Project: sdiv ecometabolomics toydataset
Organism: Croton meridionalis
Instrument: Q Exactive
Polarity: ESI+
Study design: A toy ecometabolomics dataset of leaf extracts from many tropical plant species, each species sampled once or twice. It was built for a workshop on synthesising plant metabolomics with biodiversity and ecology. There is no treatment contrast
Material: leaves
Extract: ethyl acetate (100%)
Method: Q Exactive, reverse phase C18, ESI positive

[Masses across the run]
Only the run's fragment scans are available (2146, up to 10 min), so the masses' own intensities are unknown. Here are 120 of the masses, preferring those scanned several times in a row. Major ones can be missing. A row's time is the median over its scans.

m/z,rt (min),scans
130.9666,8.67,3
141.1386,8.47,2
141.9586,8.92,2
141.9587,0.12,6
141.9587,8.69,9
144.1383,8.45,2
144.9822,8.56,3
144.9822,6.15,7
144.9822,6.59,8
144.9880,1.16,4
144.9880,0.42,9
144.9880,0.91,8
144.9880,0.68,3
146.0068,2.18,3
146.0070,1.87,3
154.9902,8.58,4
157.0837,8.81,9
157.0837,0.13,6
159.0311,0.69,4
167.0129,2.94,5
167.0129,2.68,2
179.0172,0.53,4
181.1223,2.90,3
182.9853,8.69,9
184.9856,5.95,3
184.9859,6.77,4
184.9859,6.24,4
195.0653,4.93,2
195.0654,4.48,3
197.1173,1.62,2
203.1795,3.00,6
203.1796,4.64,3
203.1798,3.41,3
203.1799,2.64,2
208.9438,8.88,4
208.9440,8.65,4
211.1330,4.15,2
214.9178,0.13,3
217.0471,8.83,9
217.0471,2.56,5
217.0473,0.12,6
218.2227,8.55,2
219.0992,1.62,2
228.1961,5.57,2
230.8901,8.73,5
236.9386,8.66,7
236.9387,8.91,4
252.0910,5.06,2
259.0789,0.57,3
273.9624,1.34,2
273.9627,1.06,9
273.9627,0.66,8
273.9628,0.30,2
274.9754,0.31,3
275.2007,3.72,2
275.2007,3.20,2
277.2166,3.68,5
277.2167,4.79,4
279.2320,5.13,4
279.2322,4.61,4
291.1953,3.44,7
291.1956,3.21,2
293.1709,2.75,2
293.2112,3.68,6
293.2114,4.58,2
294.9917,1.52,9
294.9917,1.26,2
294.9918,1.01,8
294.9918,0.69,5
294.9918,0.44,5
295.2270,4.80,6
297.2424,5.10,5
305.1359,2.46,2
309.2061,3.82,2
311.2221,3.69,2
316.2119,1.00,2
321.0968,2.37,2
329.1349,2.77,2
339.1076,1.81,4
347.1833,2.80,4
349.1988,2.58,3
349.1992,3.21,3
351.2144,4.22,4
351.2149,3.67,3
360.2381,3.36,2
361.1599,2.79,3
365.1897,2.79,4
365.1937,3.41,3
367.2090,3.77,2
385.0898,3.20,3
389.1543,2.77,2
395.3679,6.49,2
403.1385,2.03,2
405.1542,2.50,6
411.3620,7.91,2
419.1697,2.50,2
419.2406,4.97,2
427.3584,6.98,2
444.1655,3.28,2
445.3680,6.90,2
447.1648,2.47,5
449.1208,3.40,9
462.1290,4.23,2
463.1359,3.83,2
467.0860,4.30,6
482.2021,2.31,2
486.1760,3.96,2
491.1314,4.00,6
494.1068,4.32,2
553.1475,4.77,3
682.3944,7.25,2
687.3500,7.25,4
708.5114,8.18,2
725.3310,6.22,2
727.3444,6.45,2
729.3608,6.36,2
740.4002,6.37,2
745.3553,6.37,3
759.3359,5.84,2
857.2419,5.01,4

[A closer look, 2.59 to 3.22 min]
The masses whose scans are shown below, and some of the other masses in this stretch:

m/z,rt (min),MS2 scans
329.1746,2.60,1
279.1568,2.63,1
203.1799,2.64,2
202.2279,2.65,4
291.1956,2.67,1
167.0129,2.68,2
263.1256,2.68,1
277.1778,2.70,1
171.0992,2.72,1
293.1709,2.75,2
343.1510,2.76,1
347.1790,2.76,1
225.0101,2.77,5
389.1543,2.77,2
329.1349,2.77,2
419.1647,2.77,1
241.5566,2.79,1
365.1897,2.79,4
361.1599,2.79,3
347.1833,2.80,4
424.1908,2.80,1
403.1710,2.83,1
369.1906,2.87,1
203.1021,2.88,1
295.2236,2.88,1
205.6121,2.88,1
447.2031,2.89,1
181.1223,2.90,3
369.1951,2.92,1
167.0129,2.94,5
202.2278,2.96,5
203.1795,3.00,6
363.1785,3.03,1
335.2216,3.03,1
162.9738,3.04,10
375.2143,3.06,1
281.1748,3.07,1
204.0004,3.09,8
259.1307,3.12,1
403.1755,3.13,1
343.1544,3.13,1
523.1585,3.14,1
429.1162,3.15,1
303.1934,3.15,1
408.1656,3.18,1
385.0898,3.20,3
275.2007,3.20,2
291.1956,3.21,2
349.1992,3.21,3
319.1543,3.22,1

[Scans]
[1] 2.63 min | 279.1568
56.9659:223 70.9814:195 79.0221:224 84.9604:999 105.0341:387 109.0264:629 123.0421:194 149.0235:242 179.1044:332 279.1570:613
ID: Ion formula probably C14H24NaO4+.

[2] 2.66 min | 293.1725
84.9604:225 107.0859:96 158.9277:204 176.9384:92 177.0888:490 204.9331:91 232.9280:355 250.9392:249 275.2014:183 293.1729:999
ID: Ion formula probably C15H26NaO4+.

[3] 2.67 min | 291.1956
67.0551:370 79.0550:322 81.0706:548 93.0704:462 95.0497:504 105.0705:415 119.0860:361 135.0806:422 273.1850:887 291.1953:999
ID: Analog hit: FA 18:3;O2 | [M+H-H2O]+ | delta -2.0157 | -H2. 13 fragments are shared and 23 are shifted. That gives C18H27O3+. The scaffold is a hypothesis.
Peaks:
m/z 67.0551 C5H7+
m/z 79.0550 C6H7+
m/z 81.0706 C6H9+
m/z 93.0704 C7H9+
m/z 95.0497 C6H7O+
m/z 105.0705 C8H9+
m/z 119.0860 C9H11+
m/z 135.0806 C9H11O+
m/z 273.1850 C18H25O2+ loss of H2O
m/z 291.1953 C18H27O3+ (precursor)

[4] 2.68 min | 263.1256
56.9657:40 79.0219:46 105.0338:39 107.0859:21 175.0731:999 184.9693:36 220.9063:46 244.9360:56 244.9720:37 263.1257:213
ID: Ion formula probably C13H20NaO4+.
Peaks:
m/z 175.0731 C9H12NaO2+ loss of C4H8O2
m/z 263.1257 C13H20NaO4+ (precursor)

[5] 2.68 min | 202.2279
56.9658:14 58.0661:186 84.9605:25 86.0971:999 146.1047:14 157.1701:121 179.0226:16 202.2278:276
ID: Ion formula C11H28N3+; adduct and structure open. Likely class: Organonitrogen compounds.
Peaks:
m/z 58.0661 C3H8N+
m/z 86.0971 C5H12N+
m/z 157.1701 C9H21N2+ loss of C2H7N
m/z 202.2278 C11H28N3+ (precursor)
Structure candidates for C11H27N3 [M+H]+, most likely first:
2,6,10-Trimethyl-2,6,10-triazaundecane, CN(C)CCCN(C)CCCN(C)C, p=0.51
not listed, p=0.49

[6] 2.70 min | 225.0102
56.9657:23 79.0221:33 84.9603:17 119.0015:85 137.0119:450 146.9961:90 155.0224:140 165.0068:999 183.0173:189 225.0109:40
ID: Ion formula probably C7H10KN2O2S+.
Peaks:
m/z 119.0015 C4H4KN2+
m/z 137.0119 C4H6KN2O+ loss of C3H4OS
m/z 146.9961 C5H4KN2O+ loss of C2H6OS
m/z 155.0224 C4H8KN2O2+ loss of C3H2S
m/z 165.0068 C5H6KN2O2+ loss of C2H4S
m/z 225.0109 C7H10KN2O2S+ (precursor)

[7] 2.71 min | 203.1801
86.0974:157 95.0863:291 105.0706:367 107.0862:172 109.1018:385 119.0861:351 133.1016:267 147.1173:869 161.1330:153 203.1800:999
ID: The ion is best explained as C15H23+.
Peaks:
m/z 95.0863 C7H11+
m/z 105.0706 C8H9+ loss of C7H14
m/z 107.0862 C8H11+ loss of C7H12
m/z 109.1018 C8H13+ loss of C7H10
m/z 119.0861 C9H11+ loss of C6H12
m/z 133.1016 C10H13+ loss of C5H10
m/z 147.1173 C11H15+ loss of C4H8
m/z 161.1330 C12H17+ loss of C3H6
m/z 203.1800 C15H23+ (precursor)

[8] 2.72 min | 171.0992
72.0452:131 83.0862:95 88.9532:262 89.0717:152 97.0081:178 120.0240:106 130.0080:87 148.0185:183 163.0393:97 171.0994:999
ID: Not annotated.

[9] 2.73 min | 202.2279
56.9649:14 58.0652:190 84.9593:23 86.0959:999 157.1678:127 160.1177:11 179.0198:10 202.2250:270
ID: Ion formula C11H28N3+; adduct and structure open. Likely class: Organonitrogen compounds.
Peaks:
m/z 58.0652 C3H8N+
m/z 86.0959 C5H12N+
Structure candidates for C11H27N3 [M+H]+, most likely first:
2,6,10-Trimethyl-2,6,10-triazaundecane, CN(C)CCCN(C)CCCN(C)C, p=0.51
not listed, p=0.49

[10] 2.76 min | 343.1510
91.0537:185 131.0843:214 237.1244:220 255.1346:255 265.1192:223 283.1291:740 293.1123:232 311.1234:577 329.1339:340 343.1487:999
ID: Candidate ion formulas, none certain: C15H23N2O7+ 0.59. The first would be C15H22N2O7 as [M+H]+. If C15H23N2O7+: fragments: 329.1339 C14H21N2O7+, 311.1234 C14H19N2O6+, 283.1291 C13H19N2O5+, 265.1192 C13H17N2O4+, 255.1346 C12H19N2O4+, 237.1244 C12H17N2O3+, 91.0537 C7H7+.

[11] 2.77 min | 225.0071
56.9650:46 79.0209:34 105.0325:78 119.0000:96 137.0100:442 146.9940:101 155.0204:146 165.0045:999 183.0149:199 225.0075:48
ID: Candidate ion formulas, none certain: C7H5N4O3S+ 0.21.

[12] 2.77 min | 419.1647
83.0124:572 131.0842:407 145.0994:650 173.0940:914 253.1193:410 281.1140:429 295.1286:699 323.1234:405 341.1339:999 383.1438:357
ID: Mass differences fit 2 H2O to 383.1438. Low-mass fragments fit 83.0124 C4H3O2+.

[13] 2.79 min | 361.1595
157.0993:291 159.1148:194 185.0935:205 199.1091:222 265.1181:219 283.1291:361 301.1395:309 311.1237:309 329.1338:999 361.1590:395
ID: Mass differences fit CH4O to 329.1338, C2H4O2 to 301.1395.

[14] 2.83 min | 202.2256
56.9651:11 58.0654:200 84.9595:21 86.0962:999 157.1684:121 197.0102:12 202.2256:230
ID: Mass differences fit C2H7N to 157.1684. Low-mass fragments fit 86.0962 C5H12N+. Often a marker: 86.0962 (leucine or isoleucine immonium); isomers are possible.

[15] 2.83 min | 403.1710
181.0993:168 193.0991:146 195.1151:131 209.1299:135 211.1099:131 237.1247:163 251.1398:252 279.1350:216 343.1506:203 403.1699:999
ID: Mass differences fit C2H4O2 to 343.1506.

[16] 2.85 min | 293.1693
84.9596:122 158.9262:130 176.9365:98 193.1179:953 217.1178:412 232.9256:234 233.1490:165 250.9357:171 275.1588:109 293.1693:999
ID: Mass differences fit H2O to 275.1588, C2H4O2 to 233.1490.

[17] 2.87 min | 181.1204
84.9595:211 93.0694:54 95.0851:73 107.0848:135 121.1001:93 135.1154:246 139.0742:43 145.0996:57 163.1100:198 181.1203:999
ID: Mass differences fit H2O to 163.1100, 2 H2O to 145.0996, CH2O2 to 135.1154, C2H4O2 to 121.1001. Low-mass fragments fit 95.0851 C7H11+, 93.0694 C7H9+.

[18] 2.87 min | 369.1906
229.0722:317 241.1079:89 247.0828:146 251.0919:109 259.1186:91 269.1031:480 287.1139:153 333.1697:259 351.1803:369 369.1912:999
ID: Precursor ion composition C19H29O7+; no structure assigned.
Peaks:
m/z 229.0722 C10H13O6+
m/z 241.1079 C12H17O5+
m/z 247.0828 C10H15O7+
m/z 251.0919 C13H15O5+
m/z 259.1186 C12H19O6+
m/z 269.1031 C13H17O6+
m/z 287.1139 C13H19O7+ loss of C6H10
m/z 333.1697 C19H25O5+ loss of 2 H2O
m/z 351.1803 C19H27O6+ loss of H2O
m/z 369.1912 C19H29O7+ (precursor)

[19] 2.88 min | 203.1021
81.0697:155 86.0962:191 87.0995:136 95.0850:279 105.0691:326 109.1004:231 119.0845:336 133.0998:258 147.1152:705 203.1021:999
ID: Low-mass fragments fit 86.0962 C5H12N+, 81.0697 C6H9+. Often a marker: 86.0962 (leucine or isoleucine immonium); isomers are possible.

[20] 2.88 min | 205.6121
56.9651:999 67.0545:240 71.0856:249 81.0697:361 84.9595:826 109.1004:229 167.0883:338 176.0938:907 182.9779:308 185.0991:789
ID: Unknown.

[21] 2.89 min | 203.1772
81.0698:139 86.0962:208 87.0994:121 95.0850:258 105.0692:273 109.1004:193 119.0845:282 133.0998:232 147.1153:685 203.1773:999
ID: Mass differences fit C4H8 to 147.1153. Low-mass fragments fit 95.0850 C7H11+, 81.0698 C6H9+.

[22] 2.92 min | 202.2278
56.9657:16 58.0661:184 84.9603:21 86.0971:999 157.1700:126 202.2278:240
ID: Ion formula C11H28N3+; adduct and structure open. Likely class: Organonitrogen compounds.
Peaks:
m/z 58.0661 C3H8N+
m/z 86.0971 C5H12N+
m/z 157.1700 C9H21N2+ loss of C2H7N
m/z 202.2278 C11H28N3+ (precursor)
Structure candidates for C11H27N3 [M+H]+, most likely first:
2,6,10-Trimethyl-2,6,10-triazaundecane, CN(C)CCCN(C)CCCN(C)C, p=0.51
not listed, p=0.49

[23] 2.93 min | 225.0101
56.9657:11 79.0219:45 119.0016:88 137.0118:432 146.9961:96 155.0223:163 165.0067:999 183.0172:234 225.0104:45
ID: Ion formula probably C7H10KN2O2S+.
Peaks:
m/z 79.0219 C2H7OS+
m/z 119.0016 C4H4KN2+
m/z 137.0118 C4H6KN2O+ loss of C3H4OS
m/z 146.9961 C5H4KN2O+ loss of C2H6OS
m/z 155.0223 C4H8KN2O2+ loss of C3H2S
m/z 165.0067 C5H6KN2O2+ loss of C2H4S
m/z 225.0104 C7H10KN2O2S+ (precursor)

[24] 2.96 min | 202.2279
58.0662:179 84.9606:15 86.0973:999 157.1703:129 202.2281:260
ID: Ion formula C11H28N3+; adduct and structure open. Likely class: Organonitrogen compounds.
Peaks:
m/z 58.0662 C3H8N+
m/z 86.0973 C5H12N+
m/z 157.1703 C9H21N2+ loss of C2H7N
m/z 202.2281 C11H28N3+ (precursor)
Structure candidates for C11H27N3 [M+H]+, most likely first:
2,6,10-Trimethyl-2,6,10-triazaundecane, CN(C)CCCN(C)CCCN(C)C, p=0.51
not listed, p=0.49

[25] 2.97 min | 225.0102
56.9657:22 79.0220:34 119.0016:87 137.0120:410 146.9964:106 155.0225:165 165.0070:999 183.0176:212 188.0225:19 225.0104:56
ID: Ion formula probably C7H10KN2O2S+.
Peaks:
m/z 119.0016 C4H4KN2+
m/z 137.0120 C4H6KN2O+ loss of C3H4OS
m/z 146.9964 C5H4KN2O+ loss of C2H6OS
m/z 155.0225 C4H8KN2O2+ loss of C3H2S
m/z 165.0070 C5H6KN2O2+ loss of C2H4S
m/z 225.0104 C7H10KN2O2S+ (precursor)

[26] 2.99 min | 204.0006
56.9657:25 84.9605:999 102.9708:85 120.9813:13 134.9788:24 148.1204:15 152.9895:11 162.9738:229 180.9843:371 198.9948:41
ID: Likely inorganic or metal-containing ion.

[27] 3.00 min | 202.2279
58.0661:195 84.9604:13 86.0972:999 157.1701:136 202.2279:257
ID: Ion formula C11H28N3+; adduct and structure open. Likely class: Organonitrogen compounds.
Peaks:
m/z 58.0661 C3H8N+
m/z 86.0972 C5H12N+
m/z 157.1701 C9H21N2+ loss of C2H7N
m/z 202.2279 C11H28N3+ (precursor)
Structure candidates for C11H27N3 [M+H]+, most likely first:
2,6,10-Trimethyl-2,6,10-triazaundecane, CN(C)CCCN(C)CCCN(C)C, p=0.51
not listed, p=0.49

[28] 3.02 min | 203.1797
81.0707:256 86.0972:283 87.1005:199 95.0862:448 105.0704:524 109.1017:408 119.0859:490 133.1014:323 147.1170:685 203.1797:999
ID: Mass differences fit C4H8 to 147.1170. Low-mass fragments fit 147.1170 C11H15+, 133.1014 C10H13+, 119.0859 C9H11+, 109.1017 C8H13+, 105.0704 C8H9+, 95.0862 C7H11+, 81.0707 C6H9+.

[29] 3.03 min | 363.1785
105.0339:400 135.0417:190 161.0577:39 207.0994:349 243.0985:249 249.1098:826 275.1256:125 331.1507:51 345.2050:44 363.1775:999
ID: Unknown.

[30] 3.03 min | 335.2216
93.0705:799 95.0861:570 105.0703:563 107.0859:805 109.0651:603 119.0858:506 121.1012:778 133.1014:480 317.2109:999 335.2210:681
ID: Ion formula C20H31O4+; adduct and structure open.
Peaks:
m/z 93.0705 C7H9+
m/z 95.0861 C7H11+
m/z 105.0703 C8H9+
m/z 107.0859 C8H11+
m/z 109.0651 C7H9O+
m/z 119.0858 C9H11+
m/z 121.1012 C9H13+
m/z 133.1014 C10H13+
m/z 317.2109 C20H29O3+ loss of H2O
m/z 335.2210 C20H31O4+ (precursor)

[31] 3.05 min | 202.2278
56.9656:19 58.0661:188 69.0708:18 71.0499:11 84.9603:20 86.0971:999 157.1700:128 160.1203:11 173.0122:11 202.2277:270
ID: Ion formula C11H28N3+; adduct and structure open. Likely class: Organonitrogen compounds.
Peaks:
m/z 58.0661 C3H8N+
m/z 86.0971 C5H12N+
m/z 157.1700 C9H21N2+ loss of C2H7N
m/z 202.2277 C11H28N3+ (precursor)
Structure candidates for C11H27N3 [M+H]+, most likely first:
2,6,10-Trimethyl-2,6,10-triazaundecane, CN(C)CCCN(C)CCCN(C)C, p=0.51
not listed, p=0.49

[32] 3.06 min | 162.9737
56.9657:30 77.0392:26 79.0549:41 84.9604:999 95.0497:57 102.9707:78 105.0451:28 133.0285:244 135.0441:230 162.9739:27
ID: Probably not a sample metabolite as such: calcium adduct ion, CaC3H7O3S+.

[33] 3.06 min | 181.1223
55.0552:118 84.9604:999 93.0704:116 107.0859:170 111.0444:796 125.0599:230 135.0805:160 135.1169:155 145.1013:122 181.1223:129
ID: C11H17O2+; most likely C11H16O2 as [M+H]+. No structure assigned.
Peaks:
m/z 55.0552 C4H7+
m/z 93.0704 C7H9+ loss of C4H8O2
m/z 107.0859 C8H11+ loss of C3H6O2
m/z 111.0444 C6H7O2+ loss of C5H10
m/z 125.0599 C7H9O2+ loss of C4H8
m/z 135.0805 C9H11O+ loss of C2H6O
m/z 135.1169 C10H15+ loss of CH2O2
m/z 145.1013 C11H13+ loss of 2 H2O
m/z 181.1223 C11H17O2+ (precursor)

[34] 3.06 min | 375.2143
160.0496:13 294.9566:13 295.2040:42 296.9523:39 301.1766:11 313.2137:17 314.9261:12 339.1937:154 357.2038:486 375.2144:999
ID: C20H32NaO5+; most likely C20H32O5 as [M+Na]+. No structure assigned.
Peaks:
m/z 295.2040 C19H28NaO+ loss of CH4O4
m/z 357.2038 C20H30NaO4+ loss of H2O
m/z 375.2144 C20H32NaO5+ (precursor)
Structure candidates for C20H32O5 [M+Na]+, most likely first:
PGI2, CCCCCC(O)C=CC1C(O)CC2OC(=CCCCC(=O)O)CC21, p=0.25
15-keto Prostaglandin E1, CCCCCC(=O)C=CC1C(O)CC(=O)C1CCCCCCC(=O)O, p=0.21
Prostaglandin H2, CCCCCC(O)C=CC1C2CC(OO2)C1CC=CCCCC(=O)O, p=0.04
not listed, p=0.50

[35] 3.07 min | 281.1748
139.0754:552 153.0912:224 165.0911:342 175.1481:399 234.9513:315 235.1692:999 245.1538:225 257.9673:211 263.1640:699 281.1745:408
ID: C16H25O4+; most likely C16H24O4 as [M+H]+. No structure assigned.
Peaks:
m/z 139.0754 C8H11O2+
m/z 153.0912 C9H13O2+
m/z 165.0911 C10H13O2+
m/z 175.1481 C13H19+
m/z 235.1692 C15H23O2+ loss of CH2O2
m/z 245.1538 C16H21O2+ loss of 2 H2O
m/z 263.1640 C16H23O3+ loss of H2O
m/z 281.1745 C16H25O4+ (precursor)
Structure candidates for C16H24O4 [M+H]+, most likely first:
CC1CCCC=CC2CC(O)CC2C(O)C=CC(=O)O1, p=0.23
CC12CCC3C(C)(C(=O)O)CCCC3(C)C1CC(=O)O2, p=0.03
not listed, p=0.74

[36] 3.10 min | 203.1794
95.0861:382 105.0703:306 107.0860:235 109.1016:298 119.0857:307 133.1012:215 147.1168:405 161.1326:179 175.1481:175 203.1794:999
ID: Precursor ion composition C15H23+; no structure assigned.
Peaks:
m/z 95.0861 C7H11+
m/z 105.0703 C8H9+ loss of C7H14
m/z 107.0860 C8H11+ loss of C7H12
m/z 109.1016 C8H13+ loss of C7H10
m/z 119.0857 C9H11+ loss of C6H12
m/z 133.1012 C10H13+ loss of C5H10
m/z 147.1168 C11H15+ loss of C4H8
m/z 161.1326 C12H17+ loss of C3H6
m/z 175.1481 C13H19+ loss of C2H4
m/z 203.1794 C15H23+ (precursor)

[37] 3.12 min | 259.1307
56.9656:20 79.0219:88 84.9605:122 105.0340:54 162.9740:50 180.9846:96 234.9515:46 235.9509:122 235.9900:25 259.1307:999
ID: Ion formula C14H20NaO3+; adduct and structure open. Another ion of the same compound would help confirm this.

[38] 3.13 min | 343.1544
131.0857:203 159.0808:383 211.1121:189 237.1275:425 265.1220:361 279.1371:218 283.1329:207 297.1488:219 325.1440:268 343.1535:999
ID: Ion formula C20H23O5+; adduct and structure open.
Peaks:
m/z 131.0857 C10H11+
m/z 159.0808 C11H11O+
m/z 211.1121 C15H15O+
m/z 237.1275 C17H17O+
m/z 265.1220 C18H17O2+ loss of C2H6O3
m/z 283.1329 C18H19O3+ loss of C2H4O2
m/z 297.1488 C19H21O3+ loss of CH2O2
m/z 325.1440 C20H21O4+ loss of H2O
m/z 343.1535 C20H23O5+ (precursor)

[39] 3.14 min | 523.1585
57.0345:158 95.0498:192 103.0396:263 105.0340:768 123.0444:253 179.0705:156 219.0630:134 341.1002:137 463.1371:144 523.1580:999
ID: Ion formula probably C26H28NaO10+.
Peaks:
m/z 57.0345 C3H5O+
m/z 95.0498 C6H7O+
m/z 103.0396 C4H7O3+
m/z 105.0340 C7H5O+
m/z 123.0444 C7H7O2+
m/z 179.0705 C10H11O3+
m/z 219.0630 C10H12NaO4+
m/z 341.1002 C17H18NaO6+
m/z 463.1371 C24H24NaO8+ loss of C2H4O2
m/z 523.1580 C26H28NaO10+ (precursor)

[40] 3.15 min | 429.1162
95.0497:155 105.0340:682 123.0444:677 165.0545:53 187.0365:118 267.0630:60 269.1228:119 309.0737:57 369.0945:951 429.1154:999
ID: C20H22NaO9+; most likely C20H22O9 as [M+Na]+. No structure assigned.
Peaks:
m/z 95.0497 C6H7O+
m/z 105.0340 C7H5O+
m/z 123.0444 C7H7O2+
m/z 165.0545 C9H9O3+
m/z 187.0365 C9H8NaO3+
m/z 267.0630 C14H12NaO4+
m/z 309.0737 C16H14NaO5+
m/z 369.0945 C18H18NaO7+ loss of C2H4O2
m/z 429.1154 C20H22NaO9+ (precursor)
Structure candidates for C20H22O9 [M+Na]+, most likely first:
CC(=O)OC1C=CC(OC(C)=O)C(O)(COC(=O)c2ccccc2)C1OC(C)=O, p=0.14
CC(=O)OC1OC2(CCC2OC(=O)c2ccccc2)C(OC(C)=O)C1OC(C)=O, p=0.09
CC(=O)OC1OC2(CC2COC(=O)c2ccccc2)C(OC(C)=O)C1OC(C)=O, p=0.07
not listed, p=0.70

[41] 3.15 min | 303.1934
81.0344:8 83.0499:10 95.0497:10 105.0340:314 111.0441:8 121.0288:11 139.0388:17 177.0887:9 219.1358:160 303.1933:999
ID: C17H28NaO3+; most likely C17H28O3 as [M+Na]+. No structure assigned.
Peaks:
m/z 105.0340 C7H5O+
m/z 139.0388 C7H7O3+
m/z 219.1358 C12H20NaO2+ loss of C5H8O
m/z 303.1933 C17H28NaO3+ (precursor)
Structure candidates for C17H28O3 [M+Na]+, most likely first:
CC(=O)C=CCC(C)(O)C=CC(CCC(C)=O)C(C)C, p=0.11
not listed, p=0.89

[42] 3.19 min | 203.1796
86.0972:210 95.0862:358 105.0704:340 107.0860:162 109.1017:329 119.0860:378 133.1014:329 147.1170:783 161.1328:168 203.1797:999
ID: The ion is best explained as C15H23+.
Peaks:
m/z 95.0862 C7H11+
m/z 105.0704 C8H9+ loss of C7H14
m/z 107.0860 C8H11+ loss of C7H12
m/z 109.1017 C8H13+ loss of C7H10
m/z 119.0860 C9H11+ loss of C6H12
m/z 133.1014 C10H13+ loss of C5H10
m/z 147.1170 C11H15+ loss of C4H8
m/z 161.1328 C12H17+ loss of C3H6
m/z 203.1797 C15H23+ (precursor)

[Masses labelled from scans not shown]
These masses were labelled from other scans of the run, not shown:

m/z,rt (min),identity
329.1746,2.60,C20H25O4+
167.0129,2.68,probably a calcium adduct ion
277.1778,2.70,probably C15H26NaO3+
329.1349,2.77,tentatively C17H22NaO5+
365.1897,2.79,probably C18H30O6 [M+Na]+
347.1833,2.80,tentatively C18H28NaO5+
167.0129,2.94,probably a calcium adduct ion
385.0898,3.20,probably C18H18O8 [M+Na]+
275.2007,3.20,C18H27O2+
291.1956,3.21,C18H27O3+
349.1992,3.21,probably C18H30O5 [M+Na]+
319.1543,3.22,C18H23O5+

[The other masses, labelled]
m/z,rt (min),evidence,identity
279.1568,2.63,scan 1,tentatively C14H24NaO4+
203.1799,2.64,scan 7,C15H23+
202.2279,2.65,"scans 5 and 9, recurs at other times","C11H28N3+ (perhaps background, or a peak's tail)"
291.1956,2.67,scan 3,C18H27O3+
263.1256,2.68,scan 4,tentatively C13H20NaO4+
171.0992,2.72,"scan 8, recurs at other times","unknown (perhaps background, or a peak's tail)"
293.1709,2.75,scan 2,tentatively C15H26NaO4+
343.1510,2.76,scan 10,unknown
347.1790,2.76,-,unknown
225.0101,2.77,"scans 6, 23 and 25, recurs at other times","tentatively C7H10KN2O2S+ (perhaps background, or a peak's tail)"
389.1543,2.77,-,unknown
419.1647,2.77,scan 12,unknown
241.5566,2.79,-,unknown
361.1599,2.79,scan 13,unknown
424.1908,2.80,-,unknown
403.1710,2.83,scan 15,unknown
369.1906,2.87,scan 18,C19H29O7+
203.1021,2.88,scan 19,unknown
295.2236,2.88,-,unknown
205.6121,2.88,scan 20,unknown
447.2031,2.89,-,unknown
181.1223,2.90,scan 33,probably C11H16O2 [M+H]+
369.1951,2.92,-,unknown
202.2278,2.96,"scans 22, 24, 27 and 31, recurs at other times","C11H28N3+ (perhaps background, or a peak's tail)"
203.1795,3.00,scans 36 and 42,C15H23+
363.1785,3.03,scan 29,unknown
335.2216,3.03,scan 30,C20H31O4+
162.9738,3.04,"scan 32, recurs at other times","probably a calcium adduct ion (perhaps background, or a peak's tail)"
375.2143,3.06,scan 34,probably C20H32O5 [M+Na]+
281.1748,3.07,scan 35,probably C16H24O4 [M+H]+
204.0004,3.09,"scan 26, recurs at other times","probably an inorganic or metal-containing ion (perhaps background, or a peak's tail)"
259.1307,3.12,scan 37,probably C14H20NaO3+
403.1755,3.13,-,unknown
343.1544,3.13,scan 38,C20H23O5+
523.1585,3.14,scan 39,tentatively C26H28NaO10+
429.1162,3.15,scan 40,probably C20H22O9 [M+Na]+
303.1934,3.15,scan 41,probably C17H28O3 [M+Na]+
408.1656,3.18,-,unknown